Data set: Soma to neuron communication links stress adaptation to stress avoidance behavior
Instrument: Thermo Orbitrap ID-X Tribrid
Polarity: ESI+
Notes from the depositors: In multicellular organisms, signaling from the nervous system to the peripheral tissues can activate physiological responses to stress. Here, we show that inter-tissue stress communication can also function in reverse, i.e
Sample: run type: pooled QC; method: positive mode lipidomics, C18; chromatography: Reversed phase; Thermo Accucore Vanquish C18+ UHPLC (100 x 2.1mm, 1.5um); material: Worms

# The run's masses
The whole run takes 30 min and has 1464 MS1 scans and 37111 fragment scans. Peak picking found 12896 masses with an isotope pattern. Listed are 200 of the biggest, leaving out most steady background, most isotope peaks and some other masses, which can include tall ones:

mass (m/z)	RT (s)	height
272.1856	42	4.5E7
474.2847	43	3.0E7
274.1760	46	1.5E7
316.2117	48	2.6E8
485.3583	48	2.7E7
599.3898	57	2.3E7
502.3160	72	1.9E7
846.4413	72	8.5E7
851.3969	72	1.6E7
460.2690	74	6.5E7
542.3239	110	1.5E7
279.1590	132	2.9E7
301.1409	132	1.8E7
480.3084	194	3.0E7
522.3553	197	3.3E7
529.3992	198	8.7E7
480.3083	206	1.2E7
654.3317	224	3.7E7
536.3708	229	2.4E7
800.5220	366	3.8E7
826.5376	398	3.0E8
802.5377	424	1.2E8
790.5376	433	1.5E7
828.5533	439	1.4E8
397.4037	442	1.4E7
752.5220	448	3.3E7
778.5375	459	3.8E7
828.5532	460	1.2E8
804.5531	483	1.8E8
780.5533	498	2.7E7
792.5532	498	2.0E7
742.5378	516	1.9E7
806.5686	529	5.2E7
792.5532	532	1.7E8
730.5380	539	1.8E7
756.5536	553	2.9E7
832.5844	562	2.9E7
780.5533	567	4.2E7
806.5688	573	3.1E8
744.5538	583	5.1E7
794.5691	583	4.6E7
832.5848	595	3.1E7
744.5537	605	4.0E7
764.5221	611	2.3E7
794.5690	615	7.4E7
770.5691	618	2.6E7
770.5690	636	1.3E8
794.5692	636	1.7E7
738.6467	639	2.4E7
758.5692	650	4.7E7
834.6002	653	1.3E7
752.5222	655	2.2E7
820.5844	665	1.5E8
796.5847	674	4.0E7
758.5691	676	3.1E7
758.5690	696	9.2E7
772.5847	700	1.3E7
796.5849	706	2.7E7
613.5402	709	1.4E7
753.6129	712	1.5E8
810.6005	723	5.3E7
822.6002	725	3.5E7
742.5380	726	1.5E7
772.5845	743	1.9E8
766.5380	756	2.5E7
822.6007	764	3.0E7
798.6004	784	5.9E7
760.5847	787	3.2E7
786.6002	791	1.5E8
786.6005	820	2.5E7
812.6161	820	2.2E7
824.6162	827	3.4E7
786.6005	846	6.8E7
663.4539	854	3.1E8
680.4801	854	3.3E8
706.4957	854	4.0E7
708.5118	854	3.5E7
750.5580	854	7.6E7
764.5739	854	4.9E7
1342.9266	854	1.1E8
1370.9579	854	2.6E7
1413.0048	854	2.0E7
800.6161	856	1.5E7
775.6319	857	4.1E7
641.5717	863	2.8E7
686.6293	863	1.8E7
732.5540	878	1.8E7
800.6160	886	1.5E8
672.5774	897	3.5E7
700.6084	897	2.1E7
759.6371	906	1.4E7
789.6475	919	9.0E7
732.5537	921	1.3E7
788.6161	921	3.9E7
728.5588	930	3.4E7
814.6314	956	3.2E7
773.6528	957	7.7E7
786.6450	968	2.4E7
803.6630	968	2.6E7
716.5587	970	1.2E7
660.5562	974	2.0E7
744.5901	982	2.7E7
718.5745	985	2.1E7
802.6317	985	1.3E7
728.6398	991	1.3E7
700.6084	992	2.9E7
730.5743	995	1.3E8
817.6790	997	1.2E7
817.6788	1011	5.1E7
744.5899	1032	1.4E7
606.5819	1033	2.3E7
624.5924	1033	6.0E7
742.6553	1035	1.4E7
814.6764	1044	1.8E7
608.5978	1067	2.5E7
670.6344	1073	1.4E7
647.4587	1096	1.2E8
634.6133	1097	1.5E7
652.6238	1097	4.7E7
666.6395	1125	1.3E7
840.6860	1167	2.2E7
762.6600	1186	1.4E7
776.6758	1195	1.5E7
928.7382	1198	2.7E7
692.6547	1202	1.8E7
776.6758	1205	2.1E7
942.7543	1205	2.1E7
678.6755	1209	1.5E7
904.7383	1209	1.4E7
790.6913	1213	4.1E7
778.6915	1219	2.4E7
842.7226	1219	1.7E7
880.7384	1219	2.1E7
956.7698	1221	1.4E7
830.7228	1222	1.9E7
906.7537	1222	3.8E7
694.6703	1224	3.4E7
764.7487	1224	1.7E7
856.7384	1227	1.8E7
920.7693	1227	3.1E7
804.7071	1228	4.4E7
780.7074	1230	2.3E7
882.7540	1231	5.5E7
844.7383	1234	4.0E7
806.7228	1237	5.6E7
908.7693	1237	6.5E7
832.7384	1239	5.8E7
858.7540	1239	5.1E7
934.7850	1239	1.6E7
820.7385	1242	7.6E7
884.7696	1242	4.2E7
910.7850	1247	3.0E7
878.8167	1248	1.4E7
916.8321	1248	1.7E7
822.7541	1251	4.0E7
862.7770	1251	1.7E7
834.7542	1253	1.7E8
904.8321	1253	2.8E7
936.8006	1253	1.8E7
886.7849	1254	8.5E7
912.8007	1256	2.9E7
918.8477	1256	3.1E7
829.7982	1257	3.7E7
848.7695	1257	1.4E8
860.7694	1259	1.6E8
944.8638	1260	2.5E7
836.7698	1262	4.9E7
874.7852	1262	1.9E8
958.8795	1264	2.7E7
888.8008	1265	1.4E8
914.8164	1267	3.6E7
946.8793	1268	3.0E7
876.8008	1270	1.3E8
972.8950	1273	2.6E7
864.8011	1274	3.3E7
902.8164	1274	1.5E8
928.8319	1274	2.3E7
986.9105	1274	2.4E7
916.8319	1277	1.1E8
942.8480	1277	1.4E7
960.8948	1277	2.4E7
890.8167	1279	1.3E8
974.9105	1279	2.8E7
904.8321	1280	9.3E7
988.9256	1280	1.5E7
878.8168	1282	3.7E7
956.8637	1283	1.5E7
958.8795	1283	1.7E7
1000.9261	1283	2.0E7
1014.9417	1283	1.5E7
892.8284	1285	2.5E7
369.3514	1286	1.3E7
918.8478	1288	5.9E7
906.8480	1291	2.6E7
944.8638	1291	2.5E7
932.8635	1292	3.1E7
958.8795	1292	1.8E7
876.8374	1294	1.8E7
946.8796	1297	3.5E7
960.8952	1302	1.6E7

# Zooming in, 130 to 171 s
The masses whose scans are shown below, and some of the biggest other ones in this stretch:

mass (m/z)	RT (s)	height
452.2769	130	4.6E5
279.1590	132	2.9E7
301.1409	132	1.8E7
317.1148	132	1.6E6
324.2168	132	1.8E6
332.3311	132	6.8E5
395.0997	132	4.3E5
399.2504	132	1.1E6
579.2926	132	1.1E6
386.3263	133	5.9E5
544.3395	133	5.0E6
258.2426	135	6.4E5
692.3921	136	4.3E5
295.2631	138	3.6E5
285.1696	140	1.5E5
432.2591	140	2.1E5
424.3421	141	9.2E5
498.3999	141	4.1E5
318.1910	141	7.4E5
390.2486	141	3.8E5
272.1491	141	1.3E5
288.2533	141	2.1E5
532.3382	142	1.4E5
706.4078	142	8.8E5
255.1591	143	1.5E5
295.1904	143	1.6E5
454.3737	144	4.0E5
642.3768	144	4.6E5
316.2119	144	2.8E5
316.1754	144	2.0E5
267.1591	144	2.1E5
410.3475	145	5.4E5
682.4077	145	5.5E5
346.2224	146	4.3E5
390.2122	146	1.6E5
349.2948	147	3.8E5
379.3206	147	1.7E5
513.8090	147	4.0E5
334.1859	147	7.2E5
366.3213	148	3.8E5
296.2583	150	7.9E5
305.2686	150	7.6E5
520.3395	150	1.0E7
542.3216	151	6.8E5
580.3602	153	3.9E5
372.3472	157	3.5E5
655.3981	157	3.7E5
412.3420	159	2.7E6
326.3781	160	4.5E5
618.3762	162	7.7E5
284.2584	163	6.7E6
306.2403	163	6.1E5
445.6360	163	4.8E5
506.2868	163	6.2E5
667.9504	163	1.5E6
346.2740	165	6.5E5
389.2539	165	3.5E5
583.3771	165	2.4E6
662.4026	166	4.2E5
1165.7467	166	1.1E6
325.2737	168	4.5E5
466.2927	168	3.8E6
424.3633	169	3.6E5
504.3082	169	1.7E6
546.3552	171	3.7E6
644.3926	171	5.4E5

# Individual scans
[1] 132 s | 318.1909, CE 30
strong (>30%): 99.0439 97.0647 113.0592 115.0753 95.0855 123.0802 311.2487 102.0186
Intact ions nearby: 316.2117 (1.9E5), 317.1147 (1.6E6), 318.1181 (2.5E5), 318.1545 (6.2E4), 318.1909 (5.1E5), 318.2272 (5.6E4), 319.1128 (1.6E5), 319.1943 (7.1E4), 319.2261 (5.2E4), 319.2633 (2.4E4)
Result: Ion formula probably C15H28NO6+. Confidence 0.87.
Annotated peaks: m/z 95.0855 C7H11+ | m/z 97.0647 C6H9O+ | m/z 99.0439 C5H7O2+ | m/z 113.0592 C6H9O2+ | m/z 115.0753 C6H11O2+ | m/z 123.0802 C8H11O+ loss of C7H17NO5

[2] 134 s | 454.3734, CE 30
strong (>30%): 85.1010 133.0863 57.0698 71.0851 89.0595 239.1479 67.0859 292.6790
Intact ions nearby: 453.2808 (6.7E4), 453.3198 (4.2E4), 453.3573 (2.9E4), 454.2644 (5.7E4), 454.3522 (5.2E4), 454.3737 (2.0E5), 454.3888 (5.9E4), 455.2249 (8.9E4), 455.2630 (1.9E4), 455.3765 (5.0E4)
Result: Ion C23H52NO7+, likely [M+NH4]+ of C23H48O7; structure open. Confidence 0.96. Likely class: Organooxygen compounds.
Annotated peaks: m/z 57.0698 C4H9+ | m/z 71.0851 C5H11+ | m/z 85.1010 C6H13+ | m/z 89.0595 C4H9O2+ | m/z 133.0863 C6H13O3+ | m/z 239.1479 C10H23O6+
Chance of each structure for C23H48O7 [M+NH4]+: CCCCCCCCCCOCC(C)OCCOCCOCCOCCOCCO (in silico): 17% | none of these: 83%

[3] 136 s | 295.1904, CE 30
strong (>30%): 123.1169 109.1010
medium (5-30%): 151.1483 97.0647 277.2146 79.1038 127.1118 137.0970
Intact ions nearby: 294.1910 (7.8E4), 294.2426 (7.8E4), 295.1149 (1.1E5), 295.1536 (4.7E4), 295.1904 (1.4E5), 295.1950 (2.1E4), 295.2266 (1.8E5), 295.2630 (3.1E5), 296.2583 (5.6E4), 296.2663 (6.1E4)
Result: Ion formula probably C17H27O4+. Confidence 0.75. The spectrum may be mixed.
Annotated peaks: m/z 97.0647 C6H9O+ loss of C11H18O3 | m/z 109.1010 C8H13+ loss of C9H14O4 | m/z 123.1169 C9H15+ loss of C8H12O4 | m/z 127.1118 C8H15O+ loss of C9H12O3 | m/z 151.1483 C11H19+ loss of C6H8O4

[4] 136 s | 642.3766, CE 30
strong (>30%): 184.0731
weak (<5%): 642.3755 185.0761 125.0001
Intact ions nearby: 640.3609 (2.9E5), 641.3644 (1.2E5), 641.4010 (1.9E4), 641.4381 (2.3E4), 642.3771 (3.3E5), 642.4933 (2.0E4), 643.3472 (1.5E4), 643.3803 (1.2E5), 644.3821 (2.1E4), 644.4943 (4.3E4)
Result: Ion formula probably C33H57NO9P+.
Annotated peaks: m/z 184.0731 C5H15NO4P+ | m/z 642.3755 precursor

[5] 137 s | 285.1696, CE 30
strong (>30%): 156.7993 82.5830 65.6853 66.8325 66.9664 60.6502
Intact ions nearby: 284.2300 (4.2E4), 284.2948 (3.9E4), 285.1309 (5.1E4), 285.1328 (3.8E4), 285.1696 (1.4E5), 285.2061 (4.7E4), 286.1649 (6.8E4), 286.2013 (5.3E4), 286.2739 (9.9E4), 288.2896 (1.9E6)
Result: Ion formula probably C15H25O5+. A better scan would help confirm this. Some main peaks are unassigned, so the spectrum may be mixed. The spectrum may be mixed.

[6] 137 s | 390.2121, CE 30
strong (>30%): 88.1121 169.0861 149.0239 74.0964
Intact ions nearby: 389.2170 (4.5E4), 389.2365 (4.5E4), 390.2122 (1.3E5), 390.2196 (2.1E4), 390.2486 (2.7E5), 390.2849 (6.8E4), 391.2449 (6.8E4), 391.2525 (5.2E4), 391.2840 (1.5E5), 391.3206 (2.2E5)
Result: Ion formula probably C18H32NO8+. A better scan would help confirm this. Confidence 0.80. The spectrum may be mixed.
Annotated peaks: m/z 149.0239 C8H5O3+ | m/z 169.0861 C9H13O3+

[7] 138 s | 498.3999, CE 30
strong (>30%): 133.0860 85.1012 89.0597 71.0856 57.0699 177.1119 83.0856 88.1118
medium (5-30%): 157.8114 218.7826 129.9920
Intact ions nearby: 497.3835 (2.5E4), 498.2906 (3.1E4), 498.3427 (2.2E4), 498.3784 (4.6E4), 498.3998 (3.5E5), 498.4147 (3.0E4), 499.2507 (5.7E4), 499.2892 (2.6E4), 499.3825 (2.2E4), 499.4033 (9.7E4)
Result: Ion formula probably C25H56NO8+. Confidence 0.85. Likely class: Organooxygen compounds.
Annotated peaks: m/z 57.0699 C4H9+ | m/z 71.0856 C5H11+ | m/z 83.0856 C6H11+ | m/z 85.1012 C6H13+ | m/z 89.0597 C4H9O2+ | m/z 133.0860 C6H13O3+ | m/z 177.1119 C8H17O4+

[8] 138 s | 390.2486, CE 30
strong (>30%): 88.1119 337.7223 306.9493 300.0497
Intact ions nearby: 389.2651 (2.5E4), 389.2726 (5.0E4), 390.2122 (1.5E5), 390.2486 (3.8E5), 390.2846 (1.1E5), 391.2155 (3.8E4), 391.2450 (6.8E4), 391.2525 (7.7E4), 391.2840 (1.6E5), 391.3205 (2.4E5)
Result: Ion formula probably C19H36NO7+. A better scan would help confirm this. Some main peaks are unassigned, so the spectrum may be mixed.

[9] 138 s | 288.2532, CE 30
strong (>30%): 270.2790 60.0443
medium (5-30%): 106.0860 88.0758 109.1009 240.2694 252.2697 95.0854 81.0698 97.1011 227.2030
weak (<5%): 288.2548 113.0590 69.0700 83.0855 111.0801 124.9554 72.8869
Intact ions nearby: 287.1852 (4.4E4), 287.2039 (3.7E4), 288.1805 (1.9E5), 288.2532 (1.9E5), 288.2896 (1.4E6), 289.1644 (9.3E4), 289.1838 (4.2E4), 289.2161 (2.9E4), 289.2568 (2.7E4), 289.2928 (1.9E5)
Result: Composition C16H34NO3+; not identified further. The spectrum may be mixed.

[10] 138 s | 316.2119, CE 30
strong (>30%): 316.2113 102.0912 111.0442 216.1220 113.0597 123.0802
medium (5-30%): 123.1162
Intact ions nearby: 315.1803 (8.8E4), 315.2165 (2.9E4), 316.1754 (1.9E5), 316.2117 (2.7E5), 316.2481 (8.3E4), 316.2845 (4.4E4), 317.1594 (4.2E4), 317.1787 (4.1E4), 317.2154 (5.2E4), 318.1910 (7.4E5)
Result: Ion formula probably C16H30NO5+. Confidence 0.88. The spectrum may be mixed.
Annotated peaks: m/z 102.0912 C5H12NO+ | m/z 111.0442 C6H7O2+ | m/z 113.0597 C6H9O2+ | m/z 123.0802 C8H11O+ loss of C8H19NO4 | m/z 123.1162 C9H15+ loss of C7H15NO5 | m/z 216.1220 C10H18NO4+ loss of C6H12O | m/z 316.2113 precursor
Chance of each structure for C16H29NO5 [M+H]+: COC(=O)CCC(=O)OCCN1C(C)(C)CC(O)CC1(C)C: 46% | none of these: 54%

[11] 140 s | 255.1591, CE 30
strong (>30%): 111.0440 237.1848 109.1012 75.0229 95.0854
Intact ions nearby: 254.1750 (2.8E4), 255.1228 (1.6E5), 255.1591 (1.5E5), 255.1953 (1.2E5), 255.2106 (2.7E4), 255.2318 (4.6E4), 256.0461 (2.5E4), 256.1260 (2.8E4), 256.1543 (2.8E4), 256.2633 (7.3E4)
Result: Ion formula probably C14H23O4+. Confidence 0.64. The spectrum may be mixed.
Annotated peaks: m/z 95.0854 C7H11+ loss of C7H12O4 | m/z 109.1012 C8H13+ loss of C6H10O4 | m/z 111.0440 C6H7O2+ loss of C8H16O2

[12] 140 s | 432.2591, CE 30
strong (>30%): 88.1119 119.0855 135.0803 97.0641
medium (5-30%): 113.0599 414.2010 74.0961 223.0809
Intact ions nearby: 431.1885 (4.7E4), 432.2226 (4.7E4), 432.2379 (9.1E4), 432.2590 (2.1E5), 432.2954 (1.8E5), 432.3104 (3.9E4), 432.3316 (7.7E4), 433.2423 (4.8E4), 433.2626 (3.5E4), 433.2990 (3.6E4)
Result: Fragments with one fitting formula: 135.0803 C9H11O+, 119.0855 C9H11+, 113.0599 C6H9O2+, 88.1119 C5H14N+, 74.0961 C4H12N+. The spectrum may be mixed.

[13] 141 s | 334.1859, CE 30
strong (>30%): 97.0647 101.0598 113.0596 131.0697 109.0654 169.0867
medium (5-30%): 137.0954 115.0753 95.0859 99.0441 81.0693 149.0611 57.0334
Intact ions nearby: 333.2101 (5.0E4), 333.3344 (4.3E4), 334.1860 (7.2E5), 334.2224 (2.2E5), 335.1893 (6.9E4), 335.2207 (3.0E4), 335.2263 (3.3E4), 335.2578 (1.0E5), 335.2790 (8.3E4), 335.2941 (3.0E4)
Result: Ion C15H28NO7+, likely [M+NH4]+ of C15H24O7; structure open. Confidence 0.86.
Annotated peaks: m/z 57.0334 C3H5O+ | m/z 81.0693 C6H9+ | m/z 95.0859 C7H11+ | m/z 97.0647 C6H9O+ | m/z 99.0441 C5H7O2+ | m/z 101.0598 C5H9O2+ | m/z 109.0654 C7H9O+ | m/z 113.0596 C6H9O2+ | m/z 115.0753 C6H11O2+ | m/z 131.0697 C6H11O3+ | m/z 137.0954 C9H13O+ loss of C6H15NO6

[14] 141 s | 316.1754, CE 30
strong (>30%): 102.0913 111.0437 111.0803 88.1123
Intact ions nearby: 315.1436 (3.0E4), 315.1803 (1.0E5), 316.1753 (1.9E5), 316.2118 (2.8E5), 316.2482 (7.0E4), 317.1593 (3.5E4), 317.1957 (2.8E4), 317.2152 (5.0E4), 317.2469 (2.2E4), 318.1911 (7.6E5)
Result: Ion formula probably C15H26NO6+. Confidence 0.69. The spectrum may be mixed.
Annotated peaks: m/z 88.1123 C5H14N+ | m/z 102.0913 C5H12NO+ | m/z 111.0437 C6H7O2+ | m/z 111.0803 C7H11O+

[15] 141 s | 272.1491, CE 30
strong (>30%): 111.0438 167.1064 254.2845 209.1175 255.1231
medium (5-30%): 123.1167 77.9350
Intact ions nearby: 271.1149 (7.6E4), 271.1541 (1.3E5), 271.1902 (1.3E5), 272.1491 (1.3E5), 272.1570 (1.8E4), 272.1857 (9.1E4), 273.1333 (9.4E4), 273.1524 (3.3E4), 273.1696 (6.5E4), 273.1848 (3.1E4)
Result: Ion formula probably C13H22NO5+. Confidence 0.83. The spectrum may be mixed.
Annotated peaks: m/z 111.0438 C6H7O2+ loss of C7H15NO3 | m/z 123.1167 C9H15+ loss of C4H7NO5 | m/z 167.1064 C10H15O2+ loss of C3H7NO3 | m/z 209.1175 C12H17O3+ loss of CH5NO2 | m/z 255.1231 C13H19O5+ loss of NH3

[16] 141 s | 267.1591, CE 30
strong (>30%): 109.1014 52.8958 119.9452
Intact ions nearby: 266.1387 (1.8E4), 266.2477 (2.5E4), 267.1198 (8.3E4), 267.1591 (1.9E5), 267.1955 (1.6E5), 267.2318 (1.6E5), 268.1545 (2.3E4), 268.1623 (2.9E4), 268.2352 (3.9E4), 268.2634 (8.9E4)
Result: Composition C15H23O4+; not identified further. The spectrum may be mixed.

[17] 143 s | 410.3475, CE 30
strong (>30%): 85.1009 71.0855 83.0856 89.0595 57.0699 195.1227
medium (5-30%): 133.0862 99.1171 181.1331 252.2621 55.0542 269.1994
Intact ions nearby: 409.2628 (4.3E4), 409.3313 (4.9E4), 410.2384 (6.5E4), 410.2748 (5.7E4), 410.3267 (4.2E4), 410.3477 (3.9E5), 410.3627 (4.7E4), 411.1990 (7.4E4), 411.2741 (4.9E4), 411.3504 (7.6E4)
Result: Ion C21H48NO6+, likely [M+NH4]+ of C21H44O6; structure open. Confidence 0.96. Likely class: Organooxygen compounds.
Annotated peaks: m/z 55.0542 C4H7+ | m/z 57.0699 C4H9+ | m/z 71.0855 C5H11+ | m/z 83.0856 C6H11+ | m/z 85.1009 C6H13+ | m/z 99.1171 C7H15+ | m/z 195.1227 C8H19O5+
Chance of each structure for C21H44O6 [M+NH4]+: CCCCCCCCCCOCC(C)OCCOCCOCCOCCO (in silico): 9% | CCCCCCCCCCOCCCOCCOCCOCCOCCO (in silico): 5% | none of these: 86%

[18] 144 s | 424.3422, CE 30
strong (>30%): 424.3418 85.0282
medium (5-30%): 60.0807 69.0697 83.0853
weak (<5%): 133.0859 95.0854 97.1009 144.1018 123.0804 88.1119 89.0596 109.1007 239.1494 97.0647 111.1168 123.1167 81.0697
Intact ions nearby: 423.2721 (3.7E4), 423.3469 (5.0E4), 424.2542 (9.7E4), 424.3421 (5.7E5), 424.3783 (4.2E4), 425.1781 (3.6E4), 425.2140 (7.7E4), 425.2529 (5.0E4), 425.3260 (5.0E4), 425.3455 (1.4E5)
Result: Composition C25H46NO4+; not identified further. Confidence 1.00. Likely class: Fatty Acyls.
Annotated peaks: m/z 60.0807 C3H10N+ | m/z 69.0697 C5H9+ | m/z 83.0853 C6H11+ | m/z 85.0282 C4H5O2+ | m/z 88.1119 C5H14N+ | m/z 95.0854 C7H11+ | m/z 97.0647 C6H9O+ | m/z 97.1009 C7H13+ | m/z 109.1007 C8H13+ | m/z 111.1168 C8H15+ | m/z 123.0804 C8H11O+ | m/z 144.1018 C7H14NO2+ | m/z 424.3418 precursor

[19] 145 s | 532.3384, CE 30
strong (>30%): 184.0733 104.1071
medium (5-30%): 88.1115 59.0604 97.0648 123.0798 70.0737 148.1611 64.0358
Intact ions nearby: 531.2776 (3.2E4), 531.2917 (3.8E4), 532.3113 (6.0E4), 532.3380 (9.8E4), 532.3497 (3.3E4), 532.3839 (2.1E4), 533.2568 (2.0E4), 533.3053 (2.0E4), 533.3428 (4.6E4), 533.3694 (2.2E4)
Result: Likely the lipid LPC 19:3 (C27H50NO7P, [M+H]+). A better scan would help confirm this. Confidence 0.71. The spectrum may be mixed.
Annotated peaks: m/z 88.1115 C5H14N+ | m/z 97.0648 C6H9O+ | m/z 104.1071 C5H14NO+ | m/z 123.0798 C8H11O+ | m/z 184.0733 C5H15NO4P+

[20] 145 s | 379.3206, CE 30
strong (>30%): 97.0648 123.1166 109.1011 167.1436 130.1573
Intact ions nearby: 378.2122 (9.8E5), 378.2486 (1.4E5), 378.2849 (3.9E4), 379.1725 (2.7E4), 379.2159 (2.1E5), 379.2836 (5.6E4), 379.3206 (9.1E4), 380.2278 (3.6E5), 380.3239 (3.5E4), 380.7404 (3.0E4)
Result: Ion formula probably C24H43O3+. Confidence 0.86. The spectrum may be mixed.
Annotated peaks: m/z 97.0648 C6H9O+ | m/z 109.1011 C8H13+ | m/z 123.1166 C9H15+ | m/z 167.1436 C11H19O+
Chance of each structure for C24H42O3 [M+H]+: 15-(3,4-dimethyl-5-propylfuran-2-yl)pentadecanoic acid, CCCc1oc(CCCCCCCCCCCCCCC(=O)O)c(C)c1C: 26% | 4-hydroxy-6-nonadecylpyran-2-one, CCCCCCCCCCCCCCCCCCCc1cc(O)cc(=O)o1: 7% | 2-[(Z,2S)-2-hydroxynonadec-10-enyl]-2,3-dihydropyran-6-one, CCCCCCCCC=CCCCCCCCC(O)CC1CC=CC(=O)O1: 5% | none of these: 62%

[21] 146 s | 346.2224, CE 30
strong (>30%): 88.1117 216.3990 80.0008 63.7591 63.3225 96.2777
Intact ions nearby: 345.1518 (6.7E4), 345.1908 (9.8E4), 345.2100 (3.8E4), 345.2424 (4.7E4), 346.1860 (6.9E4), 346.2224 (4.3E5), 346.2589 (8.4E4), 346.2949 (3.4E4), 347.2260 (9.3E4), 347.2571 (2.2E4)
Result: Ion formula probably C17H32NO6+. A better scan would help confirm this. Some main peaks are unassigned, so the spectrum may be mixed.

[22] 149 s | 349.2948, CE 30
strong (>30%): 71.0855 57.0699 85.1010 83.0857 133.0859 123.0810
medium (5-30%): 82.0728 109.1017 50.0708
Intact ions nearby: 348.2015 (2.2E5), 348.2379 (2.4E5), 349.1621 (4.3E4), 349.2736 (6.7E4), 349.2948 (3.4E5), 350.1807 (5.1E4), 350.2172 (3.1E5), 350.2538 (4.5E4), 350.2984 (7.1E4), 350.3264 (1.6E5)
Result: Ion C19H41O5+, likely [M+H]+ of C19H40O5; structure open. Confidence 0.91.
Annotated peaks: m/z 57.0699 C4H9+ | m/z 71.0855 C5H11+ | m/z 83.0857 C6H11+ | m/z 85.1010 C6H13+ | m/z 109.1017 C8H13+ | m/z 123.0810 C8H11O+

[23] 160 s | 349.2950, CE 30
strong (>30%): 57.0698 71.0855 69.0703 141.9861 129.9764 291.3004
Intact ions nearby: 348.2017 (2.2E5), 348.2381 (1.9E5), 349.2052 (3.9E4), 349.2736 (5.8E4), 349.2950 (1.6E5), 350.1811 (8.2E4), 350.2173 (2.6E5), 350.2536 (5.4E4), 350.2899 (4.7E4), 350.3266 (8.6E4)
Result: Ion formula probably C19H41O5+. Confidence 0.77. The spectrum may be mixed.
Annotated peaks: m/z 57.0698 C4H9+ | m/z 69.0703 C5H9+ | m/z 71.0855 C5H11+

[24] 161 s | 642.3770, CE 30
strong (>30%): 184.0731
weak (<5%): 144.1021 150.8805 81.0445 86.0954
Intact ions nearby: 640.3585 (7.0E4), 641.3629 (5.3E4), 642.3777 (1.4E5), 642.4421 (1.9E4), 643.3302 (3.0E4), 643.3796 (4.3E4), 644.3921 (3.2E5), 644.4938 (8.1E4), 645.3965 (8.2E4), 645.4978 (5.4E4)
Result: Ion formula probably C33H57NO9P+. A better scan would help confirm this. Confidence 0.71.
Annotated peaks: m/z 144.1021 C7H14NO2+ | m/z 184.0731 C5H15NO4P+

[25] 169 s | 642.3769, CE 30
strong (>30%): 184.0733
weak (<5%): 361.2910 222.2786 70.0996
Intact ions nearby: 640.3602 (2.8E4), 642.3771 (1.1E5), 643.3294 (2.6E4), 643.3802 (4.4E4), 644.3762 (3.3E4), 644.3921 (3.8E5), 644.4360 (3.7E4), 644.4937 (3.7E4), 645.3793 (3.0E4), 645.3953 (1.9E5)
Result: Ion formula probably C33H57NO9P+. A better scan would help confirm this. Confidence 0.71.
Annotated peaks: m/z 184.0733 C5H15NO4P+

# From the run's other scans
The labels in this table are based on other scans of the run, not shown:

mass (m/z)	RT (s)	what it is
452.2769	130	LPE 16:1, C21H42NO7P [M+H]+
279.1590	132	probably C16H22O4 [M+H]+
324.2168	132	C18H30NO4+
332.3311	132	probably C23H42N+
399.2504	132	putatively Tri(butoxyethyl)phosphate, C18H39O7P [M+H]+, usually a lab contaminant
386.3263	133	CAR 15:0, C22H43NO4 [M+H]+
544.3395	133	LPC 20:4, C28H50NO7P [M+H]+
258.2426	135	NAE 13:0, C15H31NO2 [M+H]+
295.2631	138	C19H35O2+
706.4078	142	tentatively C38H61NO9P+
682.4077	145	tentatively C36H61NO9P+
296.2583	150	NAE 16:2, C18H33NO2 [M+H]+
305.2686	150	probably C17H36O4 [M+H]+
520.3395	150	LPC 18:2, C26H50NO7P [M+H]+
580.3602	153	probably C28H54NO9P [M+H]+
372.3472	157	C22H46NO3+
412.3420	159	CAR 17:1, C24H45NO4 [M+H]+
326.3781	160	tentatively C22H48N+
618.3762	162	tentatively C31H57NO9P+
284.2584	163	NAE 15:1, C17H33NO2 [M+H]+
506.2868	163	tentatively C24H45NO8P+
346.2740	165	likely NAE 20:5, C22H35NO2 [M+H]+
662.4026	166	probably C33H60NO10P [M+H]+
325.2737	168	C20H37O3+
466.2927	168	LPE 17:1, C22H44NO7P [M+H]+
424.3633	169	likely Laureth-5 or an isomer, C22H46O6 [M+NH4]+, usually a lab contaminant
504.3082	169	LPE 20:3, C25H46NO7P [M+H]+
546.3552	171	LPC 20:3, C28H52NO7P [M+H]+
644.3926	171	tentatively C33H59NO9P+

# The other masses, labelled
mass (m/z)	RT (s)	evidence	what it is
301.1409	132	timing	probably [M+Na]+ of the molecule that gives 279.1590 (C16H22O4)
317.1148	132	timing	probably [M+K]+ of the molecule that gives 279.1590 (C16H22O4)
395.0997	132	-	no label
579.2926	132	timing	probably [2M+Na]+ of the molecule that gives 279.1590 (C16H22O4)
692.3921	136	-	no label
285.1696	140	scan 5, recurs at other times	tentatively C15H25O5+ (the spectrum may be mixed) (perhaps background, or a peak's tail)
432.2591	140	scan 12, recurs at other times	no label (perhaps background, or a peak's tail)
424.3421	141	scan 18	C25H46NO4+
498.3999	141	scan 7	tentatively C25H56NO8+
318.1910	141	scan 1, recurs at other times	tentatively C15H28NO6+ (perhaps background, or a peak's tail)
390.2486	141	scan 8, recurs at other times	tentatively C19H36NO7+ (the spectrum may be mixed) (perhaps background, or a peak's tail)
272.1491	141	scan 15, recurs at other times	tentatively C13H22NO5+ (the spectrum may be mixed) (perhaps background, or a peak's tail)
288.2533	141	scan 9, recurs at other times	probably C16H34NO3+ (the spectrum may be mixed) (perhaps background, or a peak's tail)
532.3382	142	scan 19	likely LPC 19:3, C27H50NO7P [M+H]+ (the spectrum may be mixed)
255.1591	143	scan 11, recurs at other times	tentatively C14H23O4+ (the spectrum may be mixed) (perhaps background, or a peak's tail)
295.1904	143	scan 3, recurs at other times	tentatively C17H27O4+ (the spectrum may be mixed) (perhaps background, or a peak's tail)
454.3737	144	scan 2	probably C23H48O7 [M+NH4]+
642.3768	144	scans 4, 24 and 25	tentatively C33H57NO9P+
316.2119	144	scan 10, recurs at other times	tentatively C16H30NO5+ (the spectrum may be mixed) (perhaps background, or a peak's tail)
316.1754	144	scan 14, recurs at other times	tentatively C15H26NO6+ (the spectrum may be mixed) (perhaps background, or a peak's tail)
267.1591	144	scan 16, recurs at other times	probably C15H23O4+ (the spectrum may be mixed) (perhaps background, or a peak's tail)
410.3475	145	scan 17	probably C21H44O6 [M+NH4]+
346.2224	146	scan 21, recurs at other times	tentatively C17H32NO6+ (the spectrum may be mixed) (perhaps background, or a peak's tail)
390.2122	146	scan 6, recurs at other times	tentatively C18H32NO8+ (the spectrum may be mixed) (perhaps background, or a peak's tail)
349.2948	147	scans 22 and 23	probably C19H40O5 [M+H]+
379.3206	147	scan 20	tentatively C24H43O3+ (the spectrum may be mixed)
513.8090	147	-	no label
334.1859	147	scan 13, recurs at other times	probably C15H24O7 [M+NH4]+ (perhaps background, or a peak's tail)
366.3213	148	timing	probably [M+NH4]+ of the molecule that gives 349.2948 (C19H40O5)
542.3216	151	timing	probably [M+Na]+ of the molecule that gives 520.3395 (LPC 18:2)
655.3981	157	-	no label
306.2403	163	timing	probably [M+Na]+ of the molecule that gives 284.2584 (NAE 15:1)
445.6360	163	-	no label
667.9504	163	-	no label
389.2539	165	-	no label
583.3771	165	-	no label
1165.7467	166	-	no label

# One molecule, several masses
- At 132 s, 4 masses probably come from one molecule, C16H22O4: 279.1590 [M+H]+, 301.1409 [M+Na]+, 317.1148 [M+K]+ and 579.2926 [2M+Na]+.
- At 147 s, 2 masses probably come from one molecule, C19H40O5: 349.2948 [M+H]+ and 366.3213 [M+NH4]+.
- At 150 s, 2 masses probably come from one molecule, LPC 18:2 (C26H50NO7P): 520.3395 [M+H]+ and 542.3216 [M+Na]+.
- At 163 s, 2 masses probably come from one molecule, NAE 15:1 (C17H33NO2): 284.2584 [M+H]+ and 306.2403 [M+Na]+.